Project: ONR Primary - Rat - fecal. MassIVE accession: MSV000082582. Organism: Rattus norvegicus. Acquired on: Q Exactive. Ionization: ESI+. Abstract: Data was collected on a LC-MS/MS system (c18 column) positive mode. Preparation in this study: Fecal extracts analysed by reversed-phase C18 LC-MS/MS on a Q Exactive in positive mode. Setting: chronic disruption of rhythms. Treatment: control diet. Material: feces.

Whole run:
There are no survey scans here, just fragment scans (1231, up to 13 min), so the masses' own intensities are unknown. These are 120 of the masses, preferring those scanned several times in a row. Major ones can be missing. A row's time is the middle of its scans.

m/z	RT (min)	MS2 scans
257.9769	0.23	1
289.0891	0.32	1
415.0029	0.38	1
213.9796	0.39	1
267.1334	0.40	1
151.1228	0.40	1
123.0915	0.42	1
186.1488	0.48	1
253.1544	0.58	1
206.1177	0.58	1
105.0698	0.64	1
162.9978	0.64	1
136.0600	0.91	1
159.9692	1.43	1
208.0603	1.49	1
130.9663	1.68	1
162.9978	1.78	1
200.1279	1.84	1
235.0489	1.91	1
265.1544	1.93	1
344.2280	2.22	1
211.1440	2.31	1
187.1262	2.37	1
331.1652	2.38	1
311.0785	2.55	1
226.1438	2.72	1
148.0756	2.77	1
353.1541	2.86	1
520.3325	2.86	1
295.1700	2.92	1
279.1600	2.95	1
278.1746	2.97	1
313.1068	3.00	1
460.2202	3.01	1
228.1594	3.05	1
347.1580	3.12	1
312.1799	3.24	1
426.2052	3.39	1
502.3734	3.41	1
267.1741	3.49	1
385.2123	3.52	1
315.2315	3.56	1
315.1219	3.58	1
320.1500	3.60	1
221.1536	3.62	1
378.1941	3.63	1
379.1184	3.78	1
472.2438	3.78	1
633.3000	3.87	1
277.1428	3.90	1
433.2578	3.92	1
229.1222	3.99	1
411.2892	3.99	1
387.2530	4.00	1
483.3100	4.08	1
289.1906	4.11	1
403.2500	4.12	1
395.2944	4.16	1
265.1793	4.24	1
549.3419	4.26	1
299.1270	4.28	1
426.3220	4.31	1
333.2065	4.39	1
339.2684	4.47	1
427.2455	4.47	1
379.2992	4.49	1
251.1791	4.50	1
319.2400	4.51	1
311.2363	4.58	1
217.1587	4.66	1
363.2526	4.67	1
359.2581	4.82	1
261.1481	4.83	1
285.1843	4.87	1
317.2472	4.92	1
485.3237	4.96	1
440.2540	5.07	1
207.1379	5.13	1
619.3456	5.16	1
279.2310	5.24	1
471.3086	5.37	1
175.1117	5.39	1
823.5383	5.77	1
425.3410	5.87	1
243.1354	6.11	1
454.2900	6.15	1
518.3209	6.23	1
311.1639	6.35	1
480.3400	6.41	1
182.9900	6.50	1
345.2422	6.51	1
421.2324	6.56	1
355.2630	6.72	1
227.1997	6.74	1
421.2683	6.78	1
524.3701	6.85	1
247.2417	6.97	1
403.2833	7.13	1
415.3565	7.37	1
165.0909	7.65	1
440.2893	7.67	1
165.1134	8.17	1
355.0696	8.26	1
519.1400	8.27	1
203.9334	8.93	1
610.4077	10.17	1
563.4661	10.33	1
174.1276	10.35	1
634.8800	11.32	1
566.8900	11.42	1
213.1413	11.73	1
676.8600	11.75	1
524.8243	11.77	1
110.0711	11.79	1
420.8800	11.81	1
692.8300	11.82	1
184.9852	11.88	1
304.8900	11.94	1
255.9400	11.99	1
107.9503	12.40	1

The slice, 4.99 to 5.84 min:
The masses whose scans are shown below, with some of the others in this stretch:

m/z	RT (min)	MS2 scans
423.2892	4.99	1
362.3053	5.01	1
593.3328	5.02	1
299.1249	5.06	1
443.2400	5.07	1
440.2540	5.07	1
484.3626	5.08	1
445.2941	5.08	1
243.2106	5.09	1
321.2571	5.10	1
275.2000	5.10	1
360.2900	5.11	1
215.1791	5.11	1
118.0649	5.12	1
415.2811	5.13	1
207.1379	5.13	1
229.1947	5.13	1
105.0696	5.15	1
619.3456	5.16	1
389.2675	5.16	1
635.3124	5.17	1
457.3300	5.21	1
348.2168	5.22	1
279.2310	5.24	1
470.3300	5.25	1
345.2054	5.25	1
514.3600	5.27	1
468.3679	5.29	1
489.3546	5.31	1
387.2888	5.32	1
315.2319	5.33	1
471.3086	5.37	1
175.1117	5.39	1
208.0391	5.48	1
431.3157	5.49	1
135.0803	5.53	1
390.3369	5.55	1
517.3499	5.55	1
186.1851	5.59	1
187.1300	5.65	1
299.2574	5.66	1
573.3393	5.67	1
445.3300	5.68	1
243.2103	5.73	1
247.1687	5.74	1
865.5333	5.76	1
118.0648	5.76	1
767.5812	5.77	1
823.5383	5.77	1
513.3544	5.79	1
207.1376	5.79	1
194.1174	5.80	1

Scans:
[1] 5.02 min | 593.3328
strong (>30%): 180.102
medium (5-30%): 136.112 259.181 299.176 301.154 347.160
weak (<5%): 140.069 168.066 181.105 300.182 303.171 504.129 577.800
Tentatively Urobilinogen, CCC1=C(C)C(Cc2[nH]c(Cc3[nH]c(CC4NC(=O)C(C)=C4CC)c(C)c3CCC(=O)O)c(CCC(=O)O)c2C)NC1=O (C33H44N4O6, [M+H]+). Estimated probability 0.61.
Candidates for C33H44N4O6 [M+H]+, with the chance of each: Urobilinogen, CCC1=C(C)C(Cc2[nH]c(Cc3[nH]c(CC4NC(=O)C(C)=C4CC)c(C)c3CCC(=O)O)c(CCC(=O)O)c2C)NC1=O: 61%; CCC1=C(C)C(Cc2[nH]c(Cc3[nH]c(CC4NC(=O)C(CC)=C4C)c(C)c3CCC(=O)O)c(CCC(=O)O)c2C)NC1=O: 8%; none of these: 31%
Fragment ions: 136.112 = C9H14N+; 180.102 = C10H14NO2+; 259.181 = C16H23N2O+; 299.176 = C18H23N2O2+; 301.154 = C17H21N2O3+; 303.171 = C17H23N2O3+; 347.160 = C18H23N2O5+

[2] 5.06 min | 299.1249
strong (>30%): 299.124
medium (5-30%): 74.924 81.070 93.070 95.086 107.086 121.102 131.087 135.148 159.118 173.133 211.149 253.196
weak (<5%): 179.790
Ion formula C16H20NaO4+; adduct and structure open. This ion alone may not settle the call.

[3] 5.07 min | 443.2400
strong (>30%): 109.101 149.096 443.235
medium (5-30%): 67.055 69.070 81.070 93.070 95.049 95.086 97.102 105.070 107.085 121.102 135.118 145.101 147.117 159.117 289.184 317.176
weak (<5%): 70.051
Fragments with one fitting formula: 159.117 C12H15+, 149.096 C10H13O+, 147.117 C11H15+, 145.101 C11H13+, 135.118 C10H15+, 121.102 C9H13+, 109.101 C8H13+, 107.085 C8H11+, 105.070 C8H9+, 97.102 C7H13+, 95.086 C7H11+, 95.049 C6H7O+, 93.070 C7H9+, 81.070 C6H9+, 69.070 C5H9+, 67.055 C5H7+.

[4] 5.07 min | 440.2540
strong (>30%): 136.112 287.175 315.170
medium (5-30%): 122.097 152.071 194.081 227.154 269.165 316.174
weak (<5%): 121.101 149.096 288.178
Ranked ion formulas (unconfirmed): C25H34N3O4+ 0.72. The first would be C25H33N3O4 as [M+H]+. Under C25H34N3O4+: fragment formulas: 315.170 C18H23N2O3+, 287.175 C17H23N2O2+, 269.165 C17H21N2O+, 227.154 C15H19N2+, 194.081 C10H12NO3+, 152.071 C8H10NO2+, 136.112 C9H14N+, 122.097 C8H12N+.

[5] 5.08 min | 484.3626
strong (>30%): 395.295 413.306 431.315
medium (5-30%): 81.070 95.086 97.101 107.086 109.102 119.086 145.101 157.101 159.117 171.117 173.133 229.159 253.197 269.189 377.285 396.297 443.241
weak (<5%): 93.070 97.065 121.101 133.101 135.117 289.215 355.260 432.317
[M+NH4]+ of C27H46O6; probably CC(CCCC(C)C1CCC2C3C(O)CC4CC(O)C(O)CC4(C)C3CC(O)C12C)C(=O)O or a near isomer. Estimated probability 0.78. Class: Steroids and steroid derivatives.
Candidates for C27H46O6 [M+NH4]+, with the chance of each: CC(CCCC(C)C1CCC2C3C(O)CC4CC(O)C(O)CC4(C)C3CC(O)C12C)C(=O)O: 24%; CC(CCCC(C)C1CCC2C3C(O)C(O)C4CC(O)CCC4(C)C3CC(O)C12C)C(=O)O: 8%; none of these: 68%
Fragment ions: 81.070 = C6H9+; 93.070 = C7H9+; 95.086 = C7H11+; 97.065 = C6H9O+; 97.101 = C7H13+; 107.086 = C8H11+; 109.102 = C8H13+; 119.086 = C9H11+; 121.101 = C9H13+; 133.101 = C10H13+; 135.117 = C10H15+; 145.101 = C11H13+; 157.101 = C12H13+; 159.117 = C12H15+; 171.117 = C13H15+; 173.133 = C13H17+; 229.159 = C16H21O+; 395.295 = C27H39O2+; 413.306 = C27H41O3+; 431.315 = C27H43O4+ loss of 2 H2O + NH3

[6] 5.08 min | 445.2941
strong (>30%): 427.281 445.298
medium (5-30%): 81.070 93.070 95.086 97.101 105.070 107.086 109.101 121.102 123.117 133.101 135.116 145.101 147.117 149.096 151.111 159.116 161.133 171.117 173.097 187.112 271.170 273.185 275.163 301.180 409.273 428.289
Neutral losses: 2 H2O to 409.273. Fragments with one fitting formula: 171.117 C13H15+, 161.133 C12H17+, 159.116 C12H15+, 149.096 C10H13O+, 147.117 C11H15+, 145.101 C11H13+, 135.116 C10H15+, 133.101 C10H13+, 123.117 C9H15+, 121.102 C9H13+, 109.101 C8H13+, 107.086 C8H11+, 105.070 C8H9+, 97.101 C7H13+, 95.086 C7H11+, 93.070 C7H9+, 81.070 C6H9+.

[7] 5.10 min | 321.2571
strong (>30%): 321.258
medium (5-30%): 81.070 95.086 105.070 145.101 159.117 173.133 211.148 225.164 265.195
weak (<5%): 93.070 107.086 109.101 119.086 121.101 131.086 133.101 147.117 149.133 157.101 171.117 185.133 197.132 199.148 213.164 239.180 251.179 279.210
Tentative composition C24H33+. This scan alone may not settle the call. Estimated probability 0.85.
Candidates for C24H36O2 [M+H-2H2O]+, with the chance of each: CC12CCC(O)CC1=CC(O)C1C2CCC2(C)C(C3=CCCC3)CCC12: 26%; CC#CC(C)(O)C1CCC2C3CC=C4CC(O)CCC4(C)C3CCC21C: 5%; CC12CCC(C3=CCCC3)CC1=CC(O)C1C2CCC2(C)C(O)CCC12: 5%; C=CCC1(O)CC2C3CC=C4CC(O)CCC4(C)C3CCC2(C)C1=CC: 3%; none of these: 61%
Fragment ions: 81.070 = C6H9+; 93.070 = C7H9+; 95.086 = C7H11+; 105.070 = C8H9+; 107.086 = C8H11+; 109.101 = C8H13+; 119.086 = C9H11+; 121.101 = C9H13+; 131.086 = C10H11+; 133.101 = C10H13+; 145.101 = C11H13+; 147.117 = C11H15+; 149.133 = C11H17+; 157.101 = C12H13+; 159.117 = C12H15+; 171.117 = C13H15+; 173.133 = C13H17+; 185.133 = C14H17+; 197.132 = C15H17+; 199.148 = C15H19+; 211.148 = C16H19+; 213.164 = C16H21+; 225.164 = C17H21+ loss of C7H12; 239.180 = C18H23+ loss of C6H10; 251.179 = C19H23+ loss of C5H10; 265.195 = C20H25+ loss of C4H8; 279.210 = C21H27+ loss of C3H6; 321.258 = C24H33+ precursor

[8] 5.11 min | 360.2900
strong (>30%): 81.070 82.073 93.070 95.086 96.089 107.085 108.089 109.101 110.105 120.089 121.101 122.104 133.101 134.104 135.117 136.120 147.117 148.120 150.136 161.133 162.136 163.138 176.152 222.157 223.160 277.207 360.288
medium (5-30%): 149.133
Fragments with one fitting formula: 161.133 C12H17+, 149.133 C11H17+, 147.117 C11H15+, 135.117 C10H15+, 133.101 C10H13+, 121.101 C9H13+, 109.101 C8H13+, 107.085 C8H11+, 95.086 C7H11+, 93.070 C7H9+, 81.070 C6H9+.

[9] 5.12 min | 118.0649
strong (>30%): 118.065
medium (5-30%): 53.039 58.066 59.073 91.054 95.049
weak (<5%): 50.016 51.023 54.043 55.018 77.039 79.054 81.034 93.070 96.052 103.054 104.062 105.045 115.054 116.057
Tentative composition C8H8N+.

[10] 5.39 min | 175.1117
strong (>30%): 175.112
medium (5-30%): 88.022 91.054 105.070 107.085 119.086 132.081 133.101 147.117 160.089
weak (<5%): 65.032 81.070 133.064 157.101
Ion formula C12H15O+; adduct and structure open. This scan alone may not settle the call. Estimated probability 0.98.
Fragment ions: 81.070 = C6H9+ loss of C6H6O; 91.054 = C7H7+ loss of C5H8O; 105.070 = C8H9+ loss of C4H6O; 107.085 = C8H11+ loss of C4H4O; 119.086 = C9H11+ loss of C3H4O; 133.064 = C9H9O+ loss of C3H6; 133.101 = C10H13+ loss of C2H2O; 147.117 = C11H15+ loss of CO; 157.101 = C12H13+ loss of H2O; 160.089 = C11H12O+•; 175.112 = C12H15O+ precursor

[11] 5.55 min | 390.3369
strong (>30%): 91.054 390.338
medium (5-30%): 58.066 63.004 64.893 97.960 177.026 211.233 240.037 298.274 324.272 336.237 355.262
Ranked ion formulas (unconfirmed): C25H44NO2+ 0.51. The first would be C25H43NO2 as [M+H]+. Under C25H44NO2+: fragments: 298.274 C18H36NO2+, 91.054 C7H7+, 58.066 C3H8N+.

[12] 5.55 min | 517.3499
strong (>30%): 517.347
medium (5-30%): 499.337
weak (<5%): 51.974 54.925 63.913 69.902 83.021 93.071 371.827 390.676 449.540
Ion formula C29H50NaO6+; adduct and structure open. This scan alone may not settle the call.

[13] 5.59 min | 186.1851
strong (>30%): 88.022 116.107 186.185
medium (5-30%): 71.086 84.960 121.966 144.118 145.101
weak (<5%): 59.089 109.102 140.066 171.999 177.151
Ion formula C11H24NO+; adduct and structure open. This scan alone may not settle the call.

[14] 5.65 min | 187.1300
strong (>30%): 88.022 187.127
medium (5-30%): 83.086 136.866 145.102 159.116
Not annotated.

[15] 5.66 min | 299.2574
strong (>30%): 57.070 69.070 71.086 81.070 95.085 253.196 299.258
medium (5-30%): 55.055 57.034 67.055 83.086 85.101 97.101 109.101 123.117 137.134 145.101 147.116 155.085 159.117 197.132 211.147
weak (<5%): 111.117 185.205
A weak lead: MG 15:0, C18H36O4, [M+H-H2O]+. Estimated probability 0.68.
Fragment ions: 55.055 = C4H7+; 57.034 = C3H5O+; 57.070 = C4H9+; 67.055 = C5H7+; 69.070 = C5H9+; 71.086 = C5H11+; 81.070 = C6H9+; 83.086 = C6H11+; 85.101 = C6H13+; 95.085 = C7H11+; 97.101 = C7H13+; 109.101 = C8H13+; 111.117 = C8H15+; 123.117 = C9H15+; 145.101 = C11H13+; 147.116 = C11H15+; 159.117 = C12H15+; 299.258 = C18H35O3+ precursor

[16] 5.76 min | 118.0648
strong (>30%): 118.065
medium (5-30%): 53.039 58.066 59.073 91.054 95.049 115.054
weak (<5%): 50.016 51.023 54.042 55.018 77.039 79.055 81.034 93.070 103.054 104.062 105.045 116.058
Tentative composition C8H8N+.

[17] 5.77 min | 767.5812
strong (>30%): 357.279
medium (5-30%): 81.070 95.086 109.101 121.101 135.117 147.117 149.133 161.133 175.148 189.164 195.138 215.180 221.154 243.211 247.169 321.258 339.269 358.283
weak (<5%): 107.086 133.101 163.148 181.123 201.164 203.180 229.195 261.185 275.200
[M+H]+ of C48H78O7; a weak lead is CC(CCC(=O)OC1CCC2(C)C(CCC3C2CC(O)C2(C)C(C(C)CCC(=O)O)CCC32)C1)C1CCC2C3CCC4CC(O)CCC4(C)C3CC(O)C12C or something close to it. Estimated probability 0.51. Class: Steroids and steroid derivatives.
Fragment ions: 81.070 = C6H9+; 95.086 = C7H11+; 107.086 = C8H11+; 109.101 = C8H13+; 121.101 = C9H13+; 135.117 = C10H15+; 147.117 = C11H15+; 149.133 = C11H17+; 161.133 = C12H17+; 163.148 = C12H19+; 175.148 = C13H19+; 189.164 = C14H21+; 195.138 = C12H19O2+; 215.180 = C16H23+; 221.154 = C14H21O2+; 229.195 = C17H25+; 243.211 = C18H27+; 247.169 = C16H23O2+; 261.185 = C17H25O2+; 275.200 = C18H27O2+; 321.258 = C24H33+; 339.269 = C24H35O+; 357.279 = C24H37O2+

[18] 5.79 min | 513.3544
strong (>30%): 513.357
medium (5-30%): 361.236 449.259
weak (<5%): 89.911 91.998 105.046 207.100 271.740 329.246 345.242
Likely formula C30H50O5 ([M+Na]+, ion C30H50NaO5+).

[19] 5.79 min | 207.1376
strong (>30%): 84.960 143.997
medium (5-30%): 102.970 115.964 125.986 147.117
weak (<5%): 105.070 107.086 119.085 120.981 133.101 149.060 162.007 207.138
Ion formula C13H19O2+; adduct and structure open. This scan alone may not settle the call. Much of the strong signal is not assigned to this ion.

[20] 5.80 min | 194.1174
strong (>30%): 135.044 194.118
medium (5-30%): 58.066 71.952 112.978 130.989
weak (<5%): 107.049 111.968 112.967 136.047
Likely formula C11H16NO2 ([M]+, ion C11H16NO2+). Estimated probability 0.81.
Candidates for C11H16NO2 [M]+, with the chance of each: (4-carboxyphenyl)methyl-trimethylazanium, C[N+](C)(C)Cc1ccc(C(=O)O)cc1: 48%; (3-carboxyphenyl)methyl-trimethylazanium, C[N+](C)(C)Cc1cccc(C(=O)O)c1: 3%; none of these: 49%
Fragment ions: 58.066 = C3H8N+; 107.049 = C7H7O+ loss of C4H9NO; 135.044 = C8H7O2+ loss of C3H9N; 194.118 = C11H16NO2+ precursor

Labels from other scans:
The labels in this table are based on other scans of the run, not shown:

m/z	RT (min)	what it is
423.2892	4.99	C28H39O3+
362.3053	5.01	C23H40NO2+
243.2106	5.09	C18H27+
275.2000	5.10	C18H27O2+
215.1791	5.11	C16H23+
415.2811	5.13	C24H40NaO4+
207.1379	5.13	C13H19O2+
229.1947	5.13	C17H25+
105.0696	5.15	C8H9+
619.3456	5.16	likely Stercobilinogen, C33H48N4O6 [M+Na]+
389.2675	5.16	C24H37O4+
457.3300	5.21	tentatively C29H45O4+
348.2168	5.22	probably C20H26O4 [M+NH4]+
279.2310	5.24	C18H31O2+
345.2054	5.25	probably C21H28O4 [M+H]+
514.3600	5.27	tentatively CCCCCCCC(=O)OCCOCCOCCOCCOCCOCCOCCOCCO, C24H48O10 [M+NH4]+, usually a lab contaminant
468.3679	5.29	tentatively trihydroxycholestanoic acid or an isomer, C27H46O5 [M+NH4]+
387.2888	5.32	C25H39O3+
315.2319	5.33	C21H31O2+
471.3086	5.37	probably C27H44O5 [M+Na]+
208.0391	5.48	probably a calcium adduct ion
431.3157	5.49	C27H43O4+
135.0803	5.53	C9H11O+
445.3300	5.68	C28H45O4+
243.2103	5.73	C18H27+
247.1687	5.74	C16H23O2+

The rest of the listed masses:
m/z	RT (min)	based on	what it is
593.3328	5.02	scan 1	tentatively Urobilinogen, C33H44N4O6 [M+H]+
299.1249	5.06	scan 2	probably C16H20NaO4+
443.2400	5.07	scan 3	unlabelled
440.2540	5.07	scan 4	unlabelled
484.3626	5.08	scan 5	likely CC(CCCC(C)C1CCC2C3C(O)CC4CC(O)C(O)CC4(C)C3CC(O)C12C)C(=O)O or an isomer, C27H46O6 [M+NH4]+
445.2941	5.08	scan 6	unlabelled
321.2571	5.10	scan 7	tentatively C24H33+
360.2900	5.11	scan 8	unlabelled
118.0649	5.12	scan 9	tentatively C8H8N+
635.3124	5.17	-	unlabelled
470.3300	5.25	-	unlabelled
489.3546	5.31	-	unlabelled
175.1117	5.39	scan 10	probably C12H15O+
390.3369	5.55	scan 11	unlabelled
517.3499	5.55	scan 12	probably C29H50NaO6+
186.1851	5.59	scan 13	probably C11H24NO+
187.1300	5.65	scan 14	unlabelled
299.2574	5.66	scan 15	tentatively MG 15:0, C18H36O4 [M+H-H2O]+
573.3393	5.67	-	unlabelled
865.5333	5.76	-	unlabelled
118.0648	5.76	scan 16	tentatively C8H8N+
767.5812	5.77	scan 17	tentatively CC(CCC(=O)OC1CCC2(C)C(CCC3C2CC(O)C2(C)C(C(C)CCC(=O)O)CCC32)C1)C1CCC2C3CCC4CC(O)CCC4(C)C3CC(O)C12C or an isomer, C48H78O7 [M+H]+
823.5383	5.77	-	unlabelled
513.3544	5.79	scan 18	probably C30H50O5 [M+Na]+
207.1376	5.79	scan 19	probably C13H19O2+ (the spectrum may be mixed)
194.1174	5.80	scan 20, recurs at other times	probably C11H16NO2 [M]+ (perhaps background, or a peak's tail)